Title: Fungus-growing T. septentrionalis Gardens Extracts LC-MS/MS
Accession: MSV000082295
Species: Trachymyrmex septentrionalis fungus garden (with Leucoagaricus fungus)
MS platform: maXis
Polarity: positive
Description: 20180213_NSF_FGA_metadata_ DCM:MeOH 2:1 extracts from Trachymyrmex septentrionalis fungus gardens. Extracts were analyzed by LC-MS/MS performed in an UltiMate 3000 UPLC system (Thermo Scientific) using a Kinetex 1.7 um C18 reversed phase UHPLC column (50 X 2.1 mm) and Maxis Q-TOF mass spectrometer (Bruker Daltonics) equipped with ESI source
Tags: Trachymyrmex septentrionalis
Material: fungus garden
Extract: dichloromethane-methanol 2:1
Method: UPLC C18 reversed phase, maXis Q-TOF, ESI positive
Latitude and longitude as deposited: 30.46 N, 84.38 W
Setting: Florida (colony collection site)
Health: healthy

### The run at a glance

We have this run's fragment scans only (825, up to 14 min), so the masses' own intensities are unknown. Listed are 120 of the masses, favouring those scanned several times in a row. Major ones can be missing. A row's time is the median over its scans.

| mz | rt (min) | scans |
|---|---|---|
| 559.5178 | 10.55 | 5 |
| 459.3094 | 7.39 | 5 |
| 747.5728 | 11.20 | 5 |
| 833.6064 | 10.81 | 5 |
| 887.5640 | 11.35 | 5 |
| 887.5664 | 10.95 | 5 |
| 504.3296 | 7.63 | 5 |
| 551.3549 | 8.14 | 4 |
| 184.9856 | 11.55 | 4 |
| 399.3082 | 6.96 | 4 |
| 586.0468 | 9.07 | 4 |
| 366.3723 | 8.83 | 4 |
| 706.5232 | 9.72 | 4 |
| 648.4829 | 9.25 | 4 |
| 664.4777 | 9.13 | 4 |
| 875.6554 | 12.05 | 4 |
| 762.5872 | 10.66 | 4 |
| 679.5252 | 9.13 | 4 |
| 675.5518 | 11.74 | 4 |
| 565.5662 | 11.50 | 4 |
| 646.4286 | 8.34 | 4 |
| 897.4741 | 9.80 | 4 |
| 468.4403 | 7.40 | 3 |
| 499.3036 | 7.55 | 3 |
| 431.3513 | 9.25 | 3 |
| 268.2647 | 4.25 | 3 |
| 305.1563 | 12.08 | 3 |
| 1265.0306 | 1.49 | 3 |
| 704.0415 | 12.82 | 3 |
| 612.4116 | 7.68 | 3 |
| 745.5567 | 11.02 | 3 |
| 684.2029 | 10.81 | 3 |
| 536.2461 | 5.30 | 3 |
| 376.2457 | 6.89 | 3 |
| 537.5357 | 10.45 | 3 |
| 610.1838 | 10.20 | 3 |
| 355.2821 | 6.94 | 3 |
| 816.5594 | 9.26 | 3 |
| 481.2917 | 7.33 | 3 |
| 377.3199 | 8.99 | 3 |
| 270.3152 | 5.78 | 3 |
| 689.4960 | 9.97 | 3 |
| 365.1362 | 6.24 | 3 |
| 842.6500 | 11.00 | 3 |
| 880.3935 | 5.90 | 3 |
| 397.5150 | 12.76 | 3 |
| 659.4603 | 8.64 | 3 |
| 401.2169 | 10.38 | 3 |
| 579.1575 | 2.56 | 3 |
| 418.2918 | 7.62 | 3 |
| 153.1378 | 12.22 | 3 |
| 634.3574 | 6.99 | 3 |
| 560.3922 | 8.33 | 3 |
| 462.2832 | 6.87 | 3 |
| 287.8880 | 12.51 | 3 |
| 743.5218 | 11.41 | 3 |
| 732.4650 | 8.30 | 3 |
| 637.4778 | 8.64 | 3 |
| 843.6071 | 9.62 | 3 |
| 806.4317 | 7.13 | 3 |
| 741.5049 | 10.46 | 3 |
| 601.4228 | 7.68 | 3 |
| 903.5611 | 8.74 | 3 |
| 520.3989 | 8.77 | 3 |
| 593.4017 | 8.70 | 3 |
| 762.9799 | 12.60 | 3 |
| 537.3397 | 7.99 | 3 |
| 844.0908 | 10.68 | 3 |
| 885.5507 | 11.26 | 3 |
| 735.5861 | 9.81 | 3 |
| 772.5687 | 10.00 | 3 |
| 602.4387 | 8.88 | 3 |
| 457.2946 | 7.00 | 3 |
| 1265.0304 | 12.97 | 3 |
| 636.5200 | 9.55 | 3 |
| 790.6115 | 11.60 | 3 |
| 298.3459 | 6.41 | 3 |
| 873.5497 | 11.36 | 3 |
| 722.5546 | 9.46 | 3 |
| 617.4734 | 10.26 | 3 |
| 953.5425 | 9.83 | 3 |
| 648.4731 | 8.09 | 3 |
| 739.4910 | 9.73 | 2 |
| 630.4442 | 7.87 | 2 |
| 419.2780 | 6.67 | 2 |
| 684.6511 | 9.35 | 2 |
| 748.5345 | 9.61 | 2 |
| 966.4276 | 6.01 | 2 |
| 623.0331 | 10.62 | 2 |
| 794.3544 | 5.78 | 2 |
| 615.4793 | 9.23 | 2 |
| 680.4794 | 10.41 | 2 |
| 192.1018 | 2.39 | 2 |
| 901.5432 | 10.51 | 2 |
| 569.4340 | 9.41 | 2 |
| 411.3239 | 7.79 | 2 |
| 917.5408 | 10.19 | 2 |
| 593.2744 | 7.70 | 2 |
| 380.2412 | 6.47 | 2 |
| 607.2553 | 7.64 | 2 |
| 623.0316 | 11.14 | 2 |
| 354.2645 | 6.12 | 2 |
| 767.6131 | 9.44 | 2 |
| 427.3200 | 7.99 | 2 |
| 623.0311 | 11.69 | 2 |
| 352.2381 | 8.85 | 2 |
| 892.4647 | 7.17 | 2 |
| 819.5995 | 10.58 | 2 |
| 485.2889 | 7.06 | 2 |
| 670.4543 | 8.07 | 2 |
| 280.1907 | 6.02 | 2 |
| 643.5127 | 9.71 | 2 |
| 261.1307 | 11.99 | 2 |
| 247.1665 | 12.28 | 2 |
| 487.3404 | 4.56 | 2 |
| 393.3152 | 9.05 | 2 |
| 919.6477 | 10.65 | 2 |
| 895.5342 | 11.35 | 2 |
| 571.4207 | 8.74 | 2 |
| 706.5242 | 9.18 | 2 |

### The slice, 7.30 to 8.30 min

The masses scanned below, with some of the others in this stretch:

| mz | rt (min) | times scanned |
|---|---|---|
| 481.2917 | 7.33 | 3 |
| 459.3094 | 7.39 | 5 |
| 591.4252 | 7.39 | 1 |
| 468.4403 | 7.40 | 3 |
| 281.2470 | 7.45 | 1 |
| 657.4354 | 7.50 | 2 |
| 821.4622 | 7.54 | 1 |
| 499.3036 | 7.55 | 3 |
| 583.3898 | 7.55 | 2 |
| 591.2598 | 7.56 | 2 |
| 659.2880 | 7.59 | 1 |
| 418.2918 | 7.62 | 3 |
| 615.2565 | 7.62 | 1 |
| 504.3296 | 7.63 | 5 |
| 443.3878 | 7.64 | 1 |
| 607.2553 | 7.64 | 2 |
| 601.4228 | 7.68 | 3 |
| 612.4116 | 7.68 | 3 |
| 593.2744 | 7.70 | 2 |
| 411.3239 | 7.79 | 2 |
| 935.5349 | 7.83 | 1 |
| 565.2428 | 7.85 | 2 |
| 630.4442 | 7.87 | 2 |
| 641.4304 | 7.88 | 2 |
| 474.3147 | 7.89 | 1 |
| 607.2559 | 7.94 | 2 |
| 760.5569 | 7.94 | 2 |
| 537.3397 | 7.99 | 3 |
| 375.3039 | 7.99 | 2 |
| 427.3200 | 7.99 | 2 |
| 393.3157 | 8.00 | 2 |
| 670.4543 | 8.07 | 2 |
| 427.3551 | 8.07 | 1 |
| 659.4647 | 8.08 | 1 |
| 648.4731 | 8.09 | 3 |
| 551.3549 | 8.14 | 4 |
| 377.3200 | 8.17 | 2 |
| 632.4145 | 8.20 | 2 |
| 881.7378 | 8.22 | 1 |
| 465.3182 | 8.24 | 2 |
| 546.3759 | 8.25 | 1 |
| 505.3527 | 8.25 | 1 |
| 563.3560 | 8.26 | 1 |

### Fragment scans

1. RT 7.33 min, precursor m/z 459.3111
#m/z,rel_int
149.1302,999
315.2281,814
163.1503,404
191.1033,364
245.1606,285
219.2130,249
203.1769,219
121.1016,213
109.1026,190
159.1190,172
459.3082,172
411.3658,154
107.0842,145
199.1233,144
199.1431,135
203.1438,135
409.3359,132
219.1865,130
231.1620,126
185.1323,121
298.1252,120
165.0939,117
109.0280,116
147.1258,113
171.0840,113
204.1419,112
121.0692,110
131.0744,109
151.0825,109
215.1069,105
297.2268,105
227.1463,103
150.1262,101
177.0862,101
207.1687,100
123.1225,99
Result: Best ion formula, uncertain: C28H43O5+. A better scan would help confirm this. Much of the strong signal is not assigned to this ion.

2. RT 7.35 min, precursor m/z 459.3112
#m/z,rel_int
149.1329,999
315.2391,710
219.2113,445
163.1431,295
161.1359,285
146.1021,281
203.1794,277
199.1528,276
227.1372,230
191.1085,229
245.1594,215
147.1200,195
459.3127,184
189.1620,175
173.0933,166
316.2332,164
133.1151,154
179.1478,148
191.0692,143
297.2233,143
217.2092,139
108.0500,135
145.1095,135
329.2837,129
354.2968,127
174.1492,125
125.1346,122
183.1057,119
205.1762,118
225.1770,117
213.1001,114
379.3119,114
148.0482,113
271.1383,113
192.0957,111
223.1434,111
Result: Best ion formula, uncertain: C28H43O5+. A better scan would help confirm this. Much of the strong signal is not assigned to this ion.

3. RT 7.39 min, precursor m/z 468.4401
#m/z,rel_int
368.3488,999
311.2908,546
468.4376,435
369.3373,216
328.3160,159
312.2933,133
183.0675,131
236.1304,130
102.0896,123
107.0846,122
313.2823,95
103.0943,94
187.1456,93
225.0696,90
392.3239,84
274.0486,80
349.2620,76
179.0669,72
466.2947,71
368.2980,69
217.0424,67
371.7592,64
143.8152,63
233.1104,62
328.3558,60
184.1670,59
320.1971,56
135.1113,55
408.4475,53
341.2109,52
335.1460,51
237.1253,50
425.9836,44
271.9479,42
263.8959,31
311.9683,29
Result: Best ion formula, uncertain: C29H58NO3+.

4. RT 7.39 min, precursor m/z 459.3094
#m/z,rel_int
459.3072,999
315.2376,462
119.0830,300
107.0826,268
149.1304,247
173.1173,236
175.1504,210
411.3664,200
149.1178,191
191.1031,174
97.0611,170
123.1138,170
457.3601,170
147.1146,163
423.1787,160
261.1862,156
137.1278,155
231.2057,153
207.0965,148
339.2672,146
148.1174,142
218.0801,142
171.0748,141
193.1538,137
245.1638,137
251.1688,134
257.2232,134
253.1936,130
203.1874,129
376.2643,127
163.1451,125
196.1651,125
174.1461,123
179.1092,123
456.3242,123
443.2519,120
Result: Best ion formula, uncertain: C28H43O5+. A better scan would help confirm this. Much of the strong signal is not assigned to this ion.

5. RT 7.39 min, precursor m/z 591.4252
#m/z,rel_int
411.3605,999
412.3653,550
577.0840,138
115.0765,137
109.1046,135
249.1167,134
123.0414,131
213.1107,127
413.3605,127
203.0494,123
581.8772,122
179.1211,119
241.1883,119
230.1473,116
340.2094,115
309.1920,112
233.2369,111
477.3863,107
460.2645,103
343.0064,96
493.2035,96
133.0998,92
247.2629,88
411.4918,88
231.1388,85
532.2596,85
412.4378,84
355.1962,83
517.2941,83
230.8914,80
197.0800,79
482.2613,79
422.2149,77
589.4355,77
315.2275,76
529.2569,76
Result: Neutral losses: C6H12O6 to 411.3605. Best ion formula, uncertain: C35H59O7+. A better scan would help confirm this. Much of the strong signal is not assigned to this ion.

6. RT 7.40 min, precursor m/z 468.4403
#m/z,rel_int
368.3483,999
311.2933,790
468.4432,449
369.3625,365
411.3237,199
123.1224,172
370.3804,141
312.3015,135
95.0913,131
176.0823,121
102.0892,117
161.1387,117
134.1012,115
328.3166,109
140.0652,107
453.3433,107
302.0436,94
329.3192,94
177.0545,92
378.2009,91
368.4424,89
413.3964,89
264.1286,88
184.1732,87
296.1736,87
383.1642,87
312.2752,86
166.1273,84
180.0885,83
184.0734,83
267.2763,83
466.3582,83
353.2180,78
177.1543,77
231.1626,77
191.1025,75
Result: Best ion formula, uncertain: C29H58NO3+. Much of the strong signal is not assigned to this ion.

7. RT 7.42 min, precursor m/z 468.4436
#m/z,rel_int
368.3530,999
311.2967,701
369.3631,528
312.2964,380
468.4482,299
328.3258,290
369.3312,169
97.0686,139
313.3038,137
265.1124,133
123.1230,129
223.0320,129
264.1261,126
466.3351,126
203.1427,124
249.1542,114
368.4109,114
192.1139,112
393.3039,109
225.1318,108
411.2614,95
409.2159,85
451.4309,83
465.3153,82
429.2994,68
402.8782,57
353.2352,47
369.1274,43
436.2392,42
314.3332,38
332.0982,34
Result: Best ion formula, uncertain: C29H58NO3+. A better scan would help confirm this. Estimated probability 0.86.

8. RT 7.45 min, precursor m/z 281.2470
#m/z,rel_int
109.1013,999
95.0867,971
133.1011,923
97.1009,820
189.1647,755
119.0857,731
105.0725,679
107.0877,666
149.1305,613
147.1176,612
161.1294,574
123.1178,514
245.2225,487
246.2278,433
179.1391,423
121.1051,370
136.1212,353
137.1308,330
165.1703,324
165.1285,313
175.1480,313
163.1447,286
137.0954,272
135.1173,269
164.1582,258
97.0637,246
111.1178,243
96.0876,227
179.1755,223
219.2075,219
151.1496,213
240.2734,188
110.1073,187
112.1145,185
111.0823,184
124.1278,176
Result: Ion formula C18H33O2+; adduct and structure open. A better scan would help confirm this. Much of the strong signal is not assigned to this ion.

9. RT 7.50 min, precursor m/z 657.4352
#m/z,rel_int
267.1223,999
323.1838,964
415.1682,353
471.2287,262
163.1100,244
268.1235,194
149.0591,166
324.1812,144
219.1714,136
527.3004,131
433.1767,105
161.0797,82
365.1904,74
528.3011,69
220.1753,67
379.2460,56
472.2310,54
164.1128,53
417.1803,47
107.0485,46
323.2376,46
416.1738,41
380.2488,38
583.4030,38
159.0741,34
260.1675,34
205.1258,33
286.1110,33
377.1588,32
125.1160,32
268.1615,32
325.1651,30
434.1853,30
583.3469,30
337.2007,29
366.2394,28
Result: Best ion formula, uncertain: C39H61O8+. A better scan would help confirm this. Estimated probability 0.73.
Chance of each structure for C39H60O8 [M+H]+: CC(C)(C)c1cc(CCC(=O)OCC(CO)(CO)COC(=O)CCc2cc(C(C)(C)C)c(O)c(C(C)(C)C)c2)cc(C(C)(C)C)c1O (24%) | CC(C)(C)c1cc(CCC(=O)OCC(C)(COC(=O)CCc2cc(C(C)(C)C)c(O)c(C(C)(C)C)c2)C(O)O)cc(C(C)(C)C)c1O (13%) | not listed (63%)

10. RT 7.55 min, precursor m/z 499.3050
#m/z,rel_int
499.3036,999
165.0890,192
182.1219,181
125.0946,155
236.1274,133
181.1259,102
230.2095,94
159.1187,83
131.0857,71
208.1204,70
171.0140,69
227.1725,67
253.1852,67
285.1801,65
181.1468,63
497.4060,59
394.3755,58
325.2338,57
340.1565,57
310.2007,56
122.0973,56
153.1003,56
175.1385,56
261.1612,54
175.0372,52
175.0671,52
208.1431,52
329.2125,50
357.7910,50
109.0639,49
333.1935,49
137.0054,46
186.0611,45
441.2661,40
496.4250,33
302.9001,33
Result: Small ions: 131.0857 C10H11+, 122.0973 C8H12N+.

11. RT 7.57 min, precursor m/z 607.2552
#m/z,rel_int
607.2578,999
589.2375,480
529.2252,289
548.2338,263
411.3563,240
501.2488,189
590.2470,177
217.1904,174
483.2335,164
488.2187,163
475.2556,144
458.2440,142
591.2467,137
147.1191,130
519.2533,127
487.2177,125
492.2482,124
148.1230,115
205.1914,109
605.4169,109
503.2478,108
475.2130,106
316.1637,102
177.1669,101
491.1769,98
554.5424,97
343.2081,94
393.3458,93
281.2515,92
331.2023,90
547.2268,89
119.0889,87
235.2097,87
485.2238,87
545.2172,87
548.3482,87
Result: Neutral losses: C5H8O4 to 475.2130. Fragments: 529.2252 C33H29N4O3+, 503.2478 C32H31N4O2+, 491.1769 C34H23N2O2+, 343.2081 C25H27O+. Best ion formula, uncertain: C35H35N4O6+.

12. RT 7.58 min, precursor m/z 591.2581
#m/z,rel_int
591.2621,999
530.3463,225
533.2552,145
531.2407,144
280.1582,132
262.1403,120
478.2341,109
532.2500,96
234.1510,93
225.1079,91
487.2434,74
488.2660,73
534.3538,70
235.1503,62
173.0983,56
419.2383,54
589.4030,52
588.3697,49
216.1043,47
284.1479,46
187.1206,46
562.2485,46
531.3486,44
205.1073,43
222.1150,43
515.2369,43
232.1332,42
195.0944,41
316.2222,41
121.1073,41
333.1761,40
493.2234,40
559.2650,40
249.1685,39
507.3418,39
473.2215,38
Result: Neutral losses: C2H4O2 to 531.2407.

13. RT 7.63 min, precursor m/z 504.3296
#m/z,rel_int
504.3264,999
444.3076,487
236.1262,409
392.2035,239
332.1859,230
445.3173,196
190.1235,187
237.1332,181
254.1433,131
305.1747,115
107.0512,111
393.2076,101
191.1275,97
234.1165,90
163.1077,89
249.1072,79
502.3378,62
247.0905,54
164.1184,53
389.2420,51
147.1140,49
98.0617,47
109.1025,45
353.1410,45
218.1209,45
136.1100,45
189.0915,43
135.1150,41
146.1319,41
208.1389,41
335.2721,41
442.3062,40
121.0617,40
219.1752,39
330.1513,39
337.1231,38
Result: Assigned product ions: 444.3076 C25H43NNaO4+, 236.1262 C11H19NNaO3+. Ion C27H47NNaO6+, likely [M+Na]+ of C27H47NO6; structure open. Estimated probability 0.90.

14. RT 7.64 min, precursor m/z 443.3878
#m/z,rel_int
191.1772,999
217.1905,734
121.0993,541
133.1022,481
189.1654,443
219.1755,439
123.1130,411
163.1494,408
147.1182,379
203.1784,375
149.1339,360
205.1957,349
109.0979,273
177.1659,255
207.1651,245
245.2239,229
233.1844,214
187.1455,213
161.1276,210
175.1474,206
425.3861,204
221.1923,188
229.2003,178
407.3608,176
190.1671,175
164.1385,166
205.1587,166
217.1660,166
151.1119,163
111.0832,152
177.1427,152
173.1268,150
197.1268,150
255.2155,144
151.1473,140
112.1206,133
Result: Peaks explained: 219.1755 C15H23O+, 189.1654 C14H21+, 133.1022 C10H13+. Ion formula C30H51O2+; adduct and structure open. Much of the strong signal is not assigned to this ion.

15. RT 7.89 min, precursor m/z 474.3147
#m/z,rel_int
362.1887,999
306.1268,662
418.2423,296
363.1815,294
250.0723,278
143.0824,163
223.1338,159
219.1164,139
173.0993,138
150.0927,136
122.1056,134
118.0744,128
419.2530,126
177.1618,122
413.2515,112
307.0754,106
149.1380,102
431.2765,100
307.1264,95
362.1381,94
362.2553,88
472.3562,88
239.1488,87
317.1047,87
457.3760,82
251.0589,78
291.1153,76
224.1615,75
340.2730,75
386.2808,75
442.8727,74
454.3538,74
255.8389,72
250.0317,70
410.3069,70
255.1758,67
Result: Best ion formula, uncertain: C35H40N+. Much of the strong signal is not assigned to this ion.

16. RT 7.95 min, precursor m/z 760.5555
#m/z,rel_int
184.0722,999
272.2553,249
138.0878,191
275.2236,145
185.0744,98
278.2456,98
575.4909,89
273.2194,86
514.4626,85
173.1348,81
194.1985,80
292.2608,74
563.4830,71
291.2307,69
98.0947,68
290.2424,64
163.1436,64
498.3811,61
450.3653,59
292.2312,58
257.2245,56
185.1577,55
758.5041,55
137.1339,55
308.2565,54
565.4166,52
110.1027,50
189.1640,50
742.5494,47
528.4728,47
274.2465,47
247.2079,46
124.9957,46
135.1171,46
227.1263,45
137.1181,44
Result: Small ions: 163.1436 C7H19N2O2+, 137.1339 C10H17+.

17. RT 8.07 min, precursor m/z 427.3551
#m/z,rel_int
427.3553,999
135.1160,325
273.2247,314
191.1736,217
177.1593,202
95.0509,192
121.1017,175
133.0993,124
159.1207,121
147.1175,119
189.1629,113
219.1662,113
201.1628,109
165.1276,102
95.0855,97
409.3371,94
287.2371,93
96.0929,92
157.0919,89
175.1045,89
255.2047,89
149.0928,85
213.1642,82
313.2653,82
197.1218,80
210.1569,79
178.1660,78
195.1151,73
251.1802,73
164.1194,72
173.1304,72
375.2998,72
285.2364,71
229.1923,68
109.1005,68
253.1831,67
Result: Fragments: 147.1175 C11H15+, 135.1160 C10H15+, 121.1017 C9H13+. Best ion formula, uncertain: C29H47O2+.

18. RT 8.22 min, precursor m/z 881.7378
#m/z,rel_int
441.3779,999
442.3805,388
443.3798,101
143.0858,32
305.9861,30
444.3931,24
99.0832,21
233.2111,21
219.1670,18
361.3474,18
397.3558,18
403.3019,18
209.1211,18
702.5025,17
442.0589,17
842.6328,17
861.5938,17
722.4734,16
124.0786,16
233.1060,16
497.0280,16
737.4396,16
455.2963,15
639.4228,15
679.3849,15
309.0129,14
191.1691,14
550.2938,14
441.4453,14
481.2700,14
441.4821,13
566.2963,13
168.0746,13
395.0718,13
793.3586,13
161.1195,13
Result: Best ion formula, uncertain: C60H97O4+. Much of the strong signal is not assigned to this ion.

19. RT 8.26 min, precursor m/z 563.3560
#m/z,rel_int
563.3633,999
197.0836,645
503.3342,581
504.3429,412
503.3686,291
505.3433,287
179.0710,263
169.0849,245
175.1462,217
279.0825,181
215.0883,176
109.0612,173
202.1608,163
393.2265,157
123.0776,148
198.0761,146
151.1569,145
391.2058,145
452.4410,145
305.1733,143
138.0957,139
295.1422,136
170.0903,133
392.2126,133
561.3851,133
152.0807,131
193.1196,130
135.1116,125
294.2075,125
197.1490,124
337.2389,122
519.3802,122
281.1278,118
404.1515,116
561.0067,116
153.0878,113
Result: Neutral losses: C2H4O2 to 503.3342.

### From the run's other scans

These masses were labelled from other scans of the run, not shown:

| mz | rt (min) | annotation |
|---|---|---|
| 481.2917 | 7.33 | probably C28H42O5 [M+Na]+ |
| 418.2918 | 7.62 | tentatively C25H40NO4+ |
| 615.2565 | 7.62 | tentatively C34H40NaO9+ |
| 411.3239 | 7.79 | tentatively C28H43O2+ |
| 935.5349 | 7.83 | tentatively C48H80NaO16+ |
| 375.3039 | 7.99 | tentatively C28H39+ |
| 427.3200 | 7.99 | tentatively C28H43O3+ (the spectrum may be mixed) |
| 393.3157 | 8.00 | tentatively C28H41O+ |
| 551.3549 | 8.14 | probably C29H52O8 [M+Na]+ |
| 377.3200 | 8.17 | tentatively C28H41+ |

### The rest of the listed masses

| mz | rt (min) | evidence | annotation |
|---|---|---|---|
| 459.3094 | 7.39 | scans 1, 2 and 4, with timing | probably [M+H]+ of the molecule that gives 481.2917 (C28H42O5) |
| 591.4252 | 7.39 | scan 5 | tentatively C35H59O7+ (the spectrum may be mixed) |
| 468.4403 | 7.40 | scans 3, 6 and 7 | tentatively C29H58NO3+ |
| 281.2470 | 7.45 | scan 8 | probably C18H33O2+ (the spectrum may be mixed) |
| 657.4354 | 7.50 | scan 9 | tentatively C39H61O8+ |
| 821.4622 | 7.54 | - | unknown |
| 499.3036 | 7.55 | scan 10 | unknown |
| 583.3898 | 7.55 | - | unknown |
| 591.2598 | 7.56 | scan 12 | unknown |
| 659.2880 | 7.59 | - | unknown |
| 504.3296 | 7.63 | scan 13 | probably C27H47NO6 [M+Na]+ |
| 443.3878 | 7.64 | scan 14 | probably C30H51O2+ (the spectrum may be mixed) |
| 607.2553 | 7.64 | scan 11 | tentatively C35H35N4O6+ |
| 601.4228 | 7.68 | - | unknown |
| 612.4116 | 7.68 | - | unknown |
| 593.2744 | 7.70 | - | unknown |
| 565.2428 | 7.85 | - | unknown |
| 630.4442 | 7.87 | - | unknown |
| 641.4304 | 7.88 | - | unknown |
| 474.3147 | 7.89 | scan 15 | tentatively C35H40N+ (the spectrum may be mixed) |
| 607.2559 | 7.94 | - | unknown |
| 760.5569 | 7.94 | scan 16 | unknown |
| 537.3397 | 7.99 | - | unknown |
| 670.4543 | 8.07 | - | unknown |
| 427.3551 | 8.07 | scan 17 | tentatively C29H47O2+ |
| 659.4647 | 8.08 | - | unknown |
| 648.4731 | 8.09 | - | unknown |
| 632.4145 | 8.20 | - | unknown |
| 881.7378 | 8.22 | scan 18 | tentatively C60H97O4+ (the spectrum may be mixed) |
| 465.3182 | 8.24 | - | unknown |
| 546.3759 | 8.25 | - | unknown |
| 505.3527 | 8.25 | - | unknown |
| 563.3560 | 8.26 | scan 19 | unknown |

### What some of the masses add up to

- At 7.33 min, 2 masses probably come from one molecule, C28H42O5: 481.2917 [M+Na]+ and 459.3094 [M+H]+.